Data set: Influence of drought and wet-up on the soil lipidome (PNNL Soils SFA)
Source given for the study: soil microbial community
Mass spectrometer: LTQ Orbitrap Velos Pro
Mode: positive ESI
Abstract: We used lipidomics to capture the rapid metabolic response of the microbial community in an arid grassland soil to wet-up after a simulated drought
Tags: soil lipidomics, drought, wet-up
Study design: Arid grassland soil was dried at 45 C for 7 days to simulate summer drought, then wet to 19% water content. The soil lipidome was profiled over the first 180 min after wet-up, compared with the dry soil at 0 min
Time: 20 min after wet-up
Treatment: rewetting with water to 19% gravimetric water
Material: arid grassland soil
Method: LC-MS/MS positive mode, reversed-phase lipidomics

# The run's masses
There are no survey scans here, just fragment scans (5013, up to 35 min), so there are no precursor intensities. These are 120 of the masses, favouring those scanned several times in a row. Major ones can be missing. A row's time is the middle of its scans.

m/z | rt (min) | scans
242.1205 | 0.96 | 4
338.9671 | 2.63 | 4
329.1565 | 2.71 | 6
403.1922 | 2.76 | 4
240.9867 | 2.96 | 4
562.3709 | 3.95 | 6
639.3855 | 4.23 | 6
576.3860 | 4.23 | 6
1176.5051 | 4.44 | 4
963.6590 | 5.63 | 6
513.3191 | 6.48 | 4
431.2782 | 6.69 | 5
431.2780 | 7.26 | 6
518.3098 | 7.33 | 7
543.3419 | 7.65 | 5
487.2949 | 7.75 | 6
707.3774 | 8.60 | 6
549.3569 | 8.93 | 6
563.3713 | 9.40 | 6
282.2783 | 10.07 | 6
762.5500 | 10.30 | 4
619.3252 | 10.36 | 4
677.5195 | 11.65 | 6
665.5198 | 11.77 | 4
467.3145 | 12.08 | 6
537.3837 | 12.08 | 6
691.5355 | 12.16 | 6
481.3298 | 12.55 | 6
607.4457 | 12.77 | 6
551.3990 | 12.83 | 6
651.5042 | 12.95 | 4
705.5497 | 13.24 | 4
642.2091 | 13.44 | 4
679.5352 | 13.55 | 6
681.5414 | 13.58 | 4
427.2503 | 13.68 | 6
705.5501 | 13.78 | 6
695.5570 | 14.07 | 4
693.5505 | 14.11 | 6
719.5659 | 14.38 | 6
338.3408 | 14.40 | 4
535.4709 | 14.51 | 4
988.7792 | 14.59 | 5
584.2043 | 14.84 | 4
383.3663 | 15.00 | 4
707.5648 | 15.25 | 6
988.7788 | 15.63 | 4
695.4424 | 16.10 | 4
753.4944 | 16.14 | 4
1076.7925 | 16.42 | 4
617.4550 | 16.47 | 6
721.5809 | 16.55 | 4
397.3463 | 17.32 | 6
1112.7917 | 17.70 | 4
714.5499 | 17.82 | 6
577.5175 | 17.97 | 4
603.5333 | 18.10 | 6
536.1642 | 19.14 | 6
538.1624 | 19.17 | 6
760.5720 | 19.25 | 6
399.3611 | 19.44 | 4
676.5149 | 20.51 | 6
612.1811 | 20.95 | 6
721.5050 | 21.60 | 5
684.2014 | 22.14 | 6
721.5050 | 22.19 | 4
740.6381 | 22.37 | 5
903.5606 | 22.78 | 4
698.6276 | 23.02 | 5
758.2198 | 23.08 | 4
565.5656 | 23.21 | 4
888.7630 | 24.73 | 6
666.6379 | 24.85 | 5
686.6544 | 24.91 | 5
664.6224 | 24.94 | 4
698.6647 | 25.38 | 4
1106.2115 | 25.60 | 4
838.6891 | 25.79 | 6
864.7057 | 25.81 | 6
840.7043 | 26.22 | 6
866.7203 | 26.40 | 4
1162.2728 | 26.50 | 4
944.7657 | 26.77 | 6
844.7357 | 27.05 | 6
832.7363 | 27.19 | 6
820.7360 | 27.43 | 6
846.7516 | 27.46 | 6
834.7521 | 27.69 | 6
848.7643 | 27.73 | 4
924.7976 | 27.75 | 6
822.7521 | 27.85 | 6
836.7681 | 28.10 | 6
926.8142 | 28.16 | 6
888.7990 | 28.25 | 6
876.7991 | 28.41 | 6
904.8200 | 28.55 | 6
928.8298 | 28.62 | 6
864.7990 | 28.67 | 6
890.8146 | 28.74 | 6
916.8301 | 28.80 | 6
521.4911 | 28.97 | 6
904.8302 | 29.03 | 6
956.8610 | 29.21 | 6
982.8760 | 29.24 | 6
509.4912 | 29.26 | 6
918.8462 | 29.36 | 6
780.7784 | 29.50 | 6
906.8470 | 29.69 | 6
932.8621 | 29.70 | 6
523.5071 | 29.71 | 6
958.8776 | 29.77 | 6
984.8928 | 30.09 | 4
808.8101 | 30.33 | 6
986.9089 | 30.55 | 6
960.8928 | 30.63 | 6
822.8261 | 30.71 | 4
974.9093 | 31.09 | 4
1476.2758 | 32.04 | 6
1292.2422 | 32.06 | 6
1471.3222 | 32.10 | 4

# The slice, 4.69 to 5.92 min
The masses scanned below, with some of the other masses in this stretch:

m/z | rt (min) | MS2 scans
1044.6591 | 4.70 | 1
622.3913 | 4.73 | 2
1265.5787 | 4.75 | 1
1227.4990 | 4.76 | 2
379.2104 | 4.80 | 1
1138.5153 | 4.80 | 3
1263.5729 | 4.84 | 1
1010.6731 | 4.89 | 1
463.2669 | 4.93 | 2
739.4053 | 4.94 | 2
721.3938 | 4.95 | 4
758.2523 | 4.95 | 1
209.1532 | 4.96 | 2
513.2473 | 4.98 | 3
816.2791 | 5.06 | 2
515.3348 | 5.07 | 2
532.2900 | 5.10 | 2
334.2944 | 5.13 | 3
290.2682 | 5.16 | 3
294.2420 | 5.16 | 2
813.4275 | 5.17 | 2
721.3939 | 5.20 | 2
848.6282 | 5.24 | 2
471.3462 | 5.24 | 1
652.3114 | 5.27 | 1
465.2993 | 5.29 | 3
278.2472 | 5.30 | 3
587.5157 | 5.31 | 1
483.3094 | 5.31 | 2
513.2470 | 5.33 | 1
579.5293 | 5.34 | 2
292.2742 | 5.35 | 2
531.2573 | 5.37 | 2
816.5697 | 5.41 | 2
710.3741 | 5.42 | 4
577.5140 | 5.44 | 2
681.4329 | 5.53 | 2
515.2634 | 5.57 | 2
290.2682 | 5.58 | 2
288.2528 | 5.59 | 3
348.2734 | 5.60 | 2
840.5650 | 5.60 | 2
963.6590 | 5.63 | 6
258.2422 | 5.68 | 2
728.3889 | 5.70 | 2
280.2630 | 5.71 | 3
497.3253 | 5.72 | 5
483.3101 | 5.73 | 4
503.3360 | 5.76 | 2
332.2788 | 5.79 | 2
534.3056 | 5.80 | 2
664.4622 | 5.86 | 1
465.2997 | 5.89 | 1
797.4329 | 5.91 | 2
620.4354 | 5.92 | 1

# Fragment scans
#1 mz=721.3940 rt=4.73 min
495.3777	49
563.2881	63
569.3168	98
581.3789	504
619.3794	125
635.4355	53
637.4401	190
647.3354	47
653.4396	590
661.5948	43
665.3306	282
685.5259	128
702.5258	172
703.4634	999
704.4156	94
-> Tentative composition C43H53N4O6+. Much of the strong signal is not assigned to this ion.

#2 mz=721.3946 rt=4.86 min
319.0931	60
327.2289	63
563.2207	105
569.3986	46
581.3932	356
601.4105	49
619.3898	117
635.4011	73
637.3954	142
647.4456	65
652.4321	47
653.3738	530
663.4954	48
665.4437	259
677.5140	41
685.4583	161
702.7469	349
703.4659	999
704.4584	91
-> Tentative composition C43H53N4O6+. A better scan would help confirm this. Much of the strong signal is not assigned to this ion.

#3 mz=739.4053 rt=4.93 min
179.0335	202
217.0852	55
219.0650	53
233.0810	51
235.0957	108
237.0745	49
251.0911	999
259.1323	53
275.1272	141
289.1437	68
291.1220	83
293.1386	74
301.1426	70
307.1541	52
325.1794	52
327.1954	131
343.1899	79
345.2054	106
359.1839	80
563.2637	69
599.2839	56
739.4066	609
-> Tentative composition C43H55N4O7+. This ion alone may not settle the call.
Peaks: 179.0335 = C9H7O4+ | 217.0852 = C13H13O3+ | 235.0957 = C13H15O4+ | 237.0745 = C12H13O5+ | 259.1323 = C16H19O3+ | 325.1794 = C21H25O3+ | 327.1954 = C21H27O3+ | 359.1839 = C21H27O5+ | 563.2637 = C34H35N4O4+ | 599.2839 = C34H39N4O6+ | 739.4066 = C43H55N4O7+ (precursor)

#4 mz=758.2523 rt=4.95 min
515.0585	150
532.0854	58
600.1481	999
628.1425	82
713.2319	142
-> Tentative formulas, best first: C39H40N3O13+, score 0.09. Losses from the precursor: CH3NO to 713.2319.

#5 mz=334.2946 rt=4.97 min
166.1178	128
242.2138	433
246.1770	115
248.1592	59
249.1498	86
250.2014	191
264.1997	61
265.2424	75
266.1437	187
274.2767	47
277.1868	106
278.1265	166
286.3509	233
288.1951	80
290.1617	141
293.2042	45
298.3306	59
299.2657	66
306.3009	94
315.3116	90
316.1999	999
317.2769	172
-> Tentative composition C18H40NO4+. A better scan would help confirm this. Much of the strong signal is not assigned to this ion.

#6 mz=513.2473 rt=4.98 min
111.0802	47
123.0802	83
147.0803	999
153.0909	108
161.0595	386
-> Tentative formulas, best first: C29H37O8+, score 0.89. Under C29H37O8+: fragments: 161.0595 C10H9O2+, 153.0909 C9H13O2+, 147.0803 C10H11O+, 123.0802 C8H11O+, 111.0802 C7H11O+.

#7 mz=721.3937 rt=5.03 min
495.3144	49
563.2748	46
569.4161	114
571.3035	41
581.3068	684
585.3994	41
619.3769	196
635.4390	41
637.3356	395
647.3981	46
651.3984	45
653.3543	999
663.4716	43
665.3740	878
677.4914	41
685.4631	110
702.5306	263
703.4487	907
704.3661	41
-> Tentative composition C43H53N4O6+. A better scan would help confirm this.

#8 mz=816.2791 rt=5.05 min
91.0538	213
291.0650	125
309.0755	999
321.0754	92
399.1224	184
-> Tentative composition C50H42NO10+.
Peaks: 91.0538 = C7H7+ | 291.0650 = C18H11O4+ | 309.0755 = C18H13O5+ | 321.0754 = C19H13O5+ | 399.1224 = C25H19O5+
Possible structures for C50H38O10 [M+NH4]+ (probability): O=C(Cc1ccccc1)Oc1c(OC(=O)Cc2ccccc2)c(-c2ccc(O)cc2)c(OC(=O)Cc2ccccc2)c(OC(=O)Cc2ccccc2)c1-c1ccc(O)cc1 45% | none of these 55%

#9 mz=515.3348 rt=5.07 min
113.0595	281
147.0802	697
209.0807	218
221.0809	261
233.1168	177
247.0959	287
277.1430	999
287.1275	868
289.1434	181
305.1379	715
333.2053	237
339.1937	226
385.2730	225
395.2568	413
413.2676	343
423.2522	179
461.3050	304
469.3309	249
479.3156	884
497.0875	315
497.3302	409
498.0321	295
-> Likely formula C31H46O6 ([M+H]+, ion C31H47O6+).
Peaks: 113.0595 = C6H9O2+ | 147.0802 = C10H11O+ | 209.0807 = C11H13O4+ | 221.0809 = C12H13O4+ | 233.1168 = C14H17O3+ | 247.0959 = C14H15O4+ | 277.1430 = C16H21O4+ | 287.1275 = C17H19O4+ | 289.1434 = C17H21O4+ | 305.1379 = C17H21O5+ | 333.2053 = C20H29O4+ | 339.1937 = C22H27O3+ | 385.2730 = C25H37O3+ | 395.2568 = C26H35O3+ | 413.2676 = C26H37O4+ | 461.3050 = C31H41O3+ loss of 3 H2O | 469.3309 = C30H45O4+ loss of CH2O2 | 479.3156 = C31H43O4+ loss of 2 H2O

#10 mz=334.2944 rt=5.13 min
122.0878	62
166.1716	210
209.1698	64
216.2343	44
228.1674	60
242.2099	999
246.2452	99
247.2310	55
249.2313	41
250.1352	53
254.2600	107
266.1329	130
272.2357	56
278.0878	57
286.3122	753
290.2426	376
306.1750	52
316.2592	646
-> Tentative composition C18H40NO4+. A better scan would help confirm this.

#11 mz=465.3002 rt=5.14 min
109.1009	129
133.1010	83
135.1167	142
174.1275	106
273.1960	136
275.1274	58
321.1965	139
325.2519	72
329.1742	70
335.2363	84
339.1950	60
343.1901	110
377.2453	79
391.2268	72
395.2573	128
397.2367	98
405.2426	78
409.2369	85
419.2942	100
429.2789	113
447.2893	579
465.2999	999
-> Tentative composition C30H41O4+. A better scan would help confirm this.
Peaks: 109.1009 = C8H13+ | 133.1010 = C10H13+ | 135.1167 = C10H15+ | 275.1274 = C16H19O4+ | 325.2519 = C23H33O+ | 329.1742 = C20H25O4+ | 335.2363 = C24H31O+ | 339.1950 = C22H27O3+ | 343.1901 = C21H27O4+ | 377.2453 = C26H33O2+ loss of C4H8O2 | 391.2268 = C26H31O3+ loss of C4H10O | 395.2573 = C26H35O3+ loss of C4H6O | 397.2367 = C25H33O4+ loss of C5H8 | 405.2426 = C27H33O3+ loss of C3H8O | 409.2369 = C26H33O4+ loss of C4H8 | 419.2942 = C29H39O2+ loss of CH2O2 | 429.2789 = C30H37O2+ loss of 2 H2O | 447.2893 = C30H39O3+ loss of H2O | 465.2999 = C30H41O4+ (precursor)

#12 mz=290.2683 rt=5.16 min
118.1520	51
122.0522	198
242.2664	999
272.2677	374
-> Tentative composition C16H36NO3+. Much of the strong signal is not assigned to this ion.

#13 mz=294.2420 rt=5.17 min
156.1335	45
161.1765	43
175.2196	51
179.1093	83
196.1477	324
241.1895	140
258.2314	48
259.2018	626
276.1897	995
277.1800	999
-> Composition C18H32NO2+; not identified further. A better scan would help confirm this. Much of the strong signal is not assigned to this ion.

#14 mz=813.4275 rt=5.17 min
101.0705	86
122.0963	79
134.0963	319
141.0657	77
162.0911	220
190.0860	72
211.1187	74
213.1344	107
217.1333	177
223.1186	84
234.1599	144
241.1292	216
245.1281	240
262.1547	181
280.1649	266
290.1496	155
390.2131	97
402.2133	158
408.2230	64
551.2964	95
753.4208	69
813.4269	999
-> Tentative composition C43H57N8O8+.
Peaks: 101.0705 = C4H9N2O+ | 122.0963 = C8H12N+ | 134.0963 = C9H12N+ | 141.0657 = C6H9N2O2+ | 162.0911 = C10H12NO+ | 190.0860 = C11H12NO2+ | 211.1187 = C9H15N4O2+ | 213.1344 = C9H17N4O2+ | 217.1333 = C13H17N2O+ | 223.1186 = C10H15N4O2+ | 234.1599 = C13H20N3O+ | 241.1292 = C10H17N4O3+ | 245.1281 = C14H17N2O2+ | 262.1547 = C14H20N3O2+ | 280.1649 = C14H22N3O3+ | 290.1496 = C15H20N3O3+ | 402.2133 = C20H28N5O4+ | 408.2230 = C19H30N5O5+ | 753.4208 = C42H55N7O6+• | 813.4269 = C43H57N8O8+ (precursor)

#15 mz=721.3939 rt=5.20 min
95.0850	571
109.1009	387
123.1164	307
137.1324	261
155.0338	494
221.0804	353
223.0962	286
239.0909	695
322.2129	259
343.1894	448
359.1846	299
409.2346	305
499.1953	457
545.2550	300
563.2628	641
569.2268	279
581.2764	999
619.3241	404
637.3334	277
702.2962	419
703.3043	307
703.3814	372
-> Losses from the precursor: H2O to 703.3814. Low-mass fragments fit 155.0338 C7H7O4+, 137.1324 C10H17+, 123.1164 C9H15+, 109.1009 C8H13+, 95.0850 C7H11+.

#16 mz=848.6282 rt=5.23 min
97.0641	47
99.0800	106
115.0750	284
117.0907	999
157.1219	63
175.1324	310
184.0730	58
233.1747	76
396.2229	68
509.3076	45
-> Likely CC(O)COC(C)COC(C)COC(C)COC(C)COC(C)COC(C)COC(C)COC(C)COC(C)COC(C)COC(C)COC(C)COC(C)CO (C42H86O15, [M+NH4]+). Class: Organooxygen compounds.
Peaks: 97.0641 = C6H9O+ | 99.0800 = C6H11O+ | 115.0750 = C6H11O2+ | 117.0907 = C6H13O2+ | 157.1219 = C9H17O2+ | 175.1324 = C9H19O3+ | 233.1747 = C12H25O4+ | 396.2229 = C17H34NO9+
Possible structures for C42H86O15 [M+NH4]+ (probability): CC(O)COC(C)COC(C)COC(C)COC(C)COC(C)COC(C)COC(C)COC(C)COC(C)COC(C)COC(C)COC(C)COC(C)CO 76% | none of these 24%

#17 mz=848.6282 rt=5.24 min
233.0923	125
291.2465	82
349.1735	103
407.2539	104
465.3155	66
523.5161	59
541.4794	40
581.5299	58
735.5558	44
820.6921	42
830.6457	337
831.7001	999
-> Composition C42H90NO15+; not identified further. A better scan would help confirm this. Much of the strong signal is not assigned to this ion.

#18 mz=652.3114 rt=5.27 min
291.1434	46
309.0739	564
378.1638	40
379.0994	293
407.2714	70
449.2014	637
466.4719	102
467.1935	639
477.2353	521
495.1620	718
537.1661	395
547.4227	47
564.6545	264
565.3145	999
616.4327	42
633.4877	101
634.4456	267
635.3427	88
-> Tentative formulas, best first: C36H46NO10+, score 0.12.

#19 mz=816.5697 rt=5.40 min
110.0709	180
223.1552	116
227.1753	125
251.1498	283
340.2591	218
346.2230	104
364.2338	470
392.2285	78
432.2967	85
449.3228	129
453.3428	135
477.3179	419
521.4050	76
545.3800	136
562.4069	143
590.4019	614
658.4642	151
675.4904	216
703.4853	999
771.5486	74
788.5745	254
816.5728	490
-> Losses from the precursor: CO to 788.5745. Low-mass fragments fit 110.0709 C5H8N3+. Possible markers: 110.0709 (histidine immonium).

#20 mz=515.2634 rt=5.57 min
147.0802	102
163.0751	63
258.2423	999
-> Tentative formulas, best first: C30H35N4O4+, score 0.09.

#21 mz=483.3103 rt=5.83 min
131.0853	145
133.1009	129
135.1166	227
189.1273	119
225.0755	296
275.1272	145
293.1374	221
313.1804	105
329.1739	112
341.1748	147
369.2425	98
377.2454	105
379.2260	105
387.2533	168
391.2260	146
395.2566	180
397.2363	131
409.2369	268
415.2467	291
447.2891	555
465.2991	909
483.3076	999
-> Composition C30H43O5+; not identified further.
Peaks: 131.0853 = C10H11+ | 133.1009 = C10H13+ | 135.1166 = C10H15+ | 189.1273 = C13H17O+ | 225.0755 = C11H13O5+ | 275.1272 = C16H19O4+ | 293.1374 = C16H21O5+ | 313.1804 = C20H25O3+ | 329.1739 = C20H25O4+ | 341.1748 = C21H25O4+ | 369.2425 = C24H33O3+ | 377.2454 = C26H33O2+ | 379.2260 = C25H31O3+ | 387.2533 = C24H35O4+ loss of C6H8O | 395.2566 = C26H35O3+ loss of C4H8O2 | 397.2363 = C25H33O4+ loss of C5H10O | 409.2369 = C26H33O4+ loss of C4H10O | 415.2467 = C25H35O5+ loss of C5H8 | 447.2891 = C30H39O3+ loss of 2 H2O | 465.2991 = C30H41O4+ loss of H2O | 483.3076 = C30H43O5+ (precursor)

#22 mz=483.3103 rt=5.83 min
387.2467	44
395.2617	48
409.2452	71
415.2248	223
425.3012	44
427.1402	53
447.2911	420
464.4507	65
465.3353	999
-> Composition C30H43O5+; not identified further. A better scan would help confirm this. Much of the strong signal is not assigned to this ion.

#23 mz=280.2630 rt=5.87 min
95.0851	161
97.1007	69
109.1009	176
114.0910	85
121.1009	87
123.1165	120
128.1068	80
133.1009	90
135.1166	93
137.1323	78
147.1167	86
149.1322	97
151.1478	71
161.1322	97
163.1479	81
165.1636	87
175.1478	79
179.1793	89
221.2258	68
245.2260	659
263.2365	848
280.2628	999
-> Probably FA 18:2 amide, C18H33NO, as [M+H]+.
Peaks: 95.0851 = C7H11+ | 97.1007 = C7H13+ | 109.1009 = C8H13+ | 114.0910 = C6H12NO+ | 121.1009 = C9H13+ | 123.1165 = C9H15+ | 128.1068 = C7H14NO+ | 133.1009 = C10H13+ | 135.1166 = C10H15+ | 137.1323 = C10H17+ | 147.1167 = C11H15+ | 149.1322 = C11H17+ | 151.1478 = C11H19+ | 163.1479 = C12H19+ | 165.1636 = C12H21+ | 179.1793 = C13H23+ | 221.2258 = C16H29+ loss of C2H5NO | 245.2260 = C18H29+ loss of H2O + NH3 | 263.2365 = C18H31O+ loss of NH3 | 280.2628 = C18H34NO+ (precursor)

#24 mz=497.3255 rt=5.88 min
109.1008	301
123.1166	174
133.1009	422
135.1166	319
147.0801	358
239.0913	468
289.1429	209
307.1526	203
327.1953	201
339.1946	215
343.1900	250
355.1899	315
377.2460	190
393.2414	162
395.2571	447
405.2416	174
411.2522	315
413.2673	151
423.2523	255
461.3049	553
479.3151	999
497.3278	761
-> Composition C31H45O5+; not identified further.
Peaks: 109.1008 = C8H13+ | 123.1166 = C9H15+ | 133.1009 = C10H13+ | 135.1166 = C10H15+ | 147.0801 = C10H11O+ | 239.0913 = C12H15O5+ | 289.1429 = C17H21O4+ | 307.1526 = C17H23O5+ | 327.1953 = C21H27O3+ | 339.1946 = C22H27O3+ | 343.1900 = C21H27O4+ | 355.1899 = C22H27O4+ | 377.2460 = C26H33O2+ | 393.2414 = C26H33O3+ | 395.2571 = C26H35O3+ | 411.2522 = C26H35O4+ loss of C5H10O | 413.2673 = C26H37O4+ loss of C5H8O | 423.2523 = C27H35O4+ loss of C4H10O | 461.3049 = C31H41O3+ loss of 2 H2O | 479.3151 = C31H43O4+ loss of H2O | 497.3278 = C31H45O5+ (precursor)

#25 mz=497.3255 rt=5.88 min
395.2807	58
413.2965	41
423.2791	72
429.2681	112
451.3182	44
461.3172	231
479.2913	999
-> Tentative composition C31H45O5+. A better scan would help confirm this. Much of the strong signal is not assigned to this ion.

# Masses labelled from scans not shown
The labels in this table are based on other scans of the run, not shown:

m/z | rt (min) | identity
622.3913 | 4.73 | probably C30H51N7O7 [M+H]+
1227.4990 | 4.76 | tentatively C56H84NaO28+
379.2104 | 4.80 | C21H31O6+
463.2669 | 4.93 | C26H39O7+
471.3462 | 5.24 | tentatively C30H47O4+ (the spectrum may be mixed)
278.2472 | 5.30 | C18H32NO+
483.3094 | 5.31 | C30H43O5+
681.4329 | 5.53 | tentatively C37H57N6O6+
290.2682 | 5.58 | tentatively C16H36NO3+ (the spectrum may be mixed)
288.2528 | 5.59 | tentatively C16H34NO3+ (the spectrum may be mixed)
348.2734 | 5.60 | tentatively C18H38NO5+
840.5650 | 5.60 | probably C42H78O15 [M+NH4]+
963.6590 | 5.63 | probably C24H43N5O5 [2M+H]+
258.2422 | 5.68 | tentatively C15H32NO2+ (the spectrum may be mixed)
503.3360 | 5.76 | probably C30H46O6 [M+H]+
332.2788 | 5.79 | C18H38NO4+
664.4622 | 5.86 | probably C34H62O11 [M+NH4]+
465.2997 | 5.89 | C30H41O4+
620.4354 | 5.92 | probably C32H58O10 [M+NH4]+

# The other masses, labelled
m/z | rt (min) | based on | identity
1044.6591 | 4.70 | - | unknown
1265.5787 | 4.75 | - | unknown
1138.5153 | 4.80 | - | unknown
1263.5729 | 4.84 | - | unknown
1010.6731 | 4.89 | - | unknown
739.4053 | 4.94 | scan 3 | tentatively C43H55N4O7+
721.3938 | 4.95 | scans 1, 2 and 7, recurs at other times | tentatively C43H53N4O6+ (the spectrum may be mixed) (perhaps background, or a peak's tail)
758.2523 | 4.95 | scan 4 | unknown
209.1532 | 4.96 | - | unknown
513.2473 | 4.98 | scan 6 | unknown
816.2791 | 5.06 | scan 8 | tentatively C50H42NO10+
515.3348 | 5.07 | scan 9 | probably C31H46O6 [M+H]+
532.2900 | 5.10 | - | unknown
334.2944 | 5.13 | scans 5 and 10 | tentatively C18H40NO4+ (the spectrum may be mixed)
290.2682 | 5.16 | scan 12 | tentatively C16H36NO3+ (the spectrum may be mixed)
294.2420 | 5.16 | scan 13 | probably C18H32NO2+ (the spectrum may be mixed)
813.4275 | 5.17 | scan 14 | tentatively C43H57N8O8+
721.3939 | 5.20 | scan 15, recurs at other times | unknown (perhaps background, or a peak's tail)
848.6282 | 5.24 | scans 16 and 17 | likely CC(O)COC(C)COC(C)COC(C)COC(C)COC(C)COC(C)COC(C)COC(C)COC(C)COC(C)COC(C)COC(C)COC(C)CO, C42H86O15 [M+NH4]+, usually a lab contaminant
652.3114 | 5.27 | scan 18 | unknown
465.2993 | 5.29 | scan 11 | tentatively C30H41O4+
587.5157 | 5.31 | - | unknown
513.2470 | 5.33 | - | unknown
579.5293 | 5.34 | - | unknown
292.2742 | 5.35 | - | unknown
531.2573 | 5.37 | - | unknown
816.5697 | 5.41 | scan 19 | unknown
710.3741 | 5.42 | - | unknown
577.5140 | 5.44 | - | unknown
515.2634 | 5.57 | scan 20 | unknown
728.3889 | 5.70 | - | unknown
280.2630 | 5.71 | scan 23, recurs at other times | likely FA 18:2 amide, C18H33NO [M+H]+ (perhaps background, or a peak's tail)
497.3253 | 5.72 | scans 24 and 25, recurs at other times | C31H45O5+ (perhaps background, or a peak's tail)
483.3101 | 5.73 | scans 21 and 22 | C30H43O5+
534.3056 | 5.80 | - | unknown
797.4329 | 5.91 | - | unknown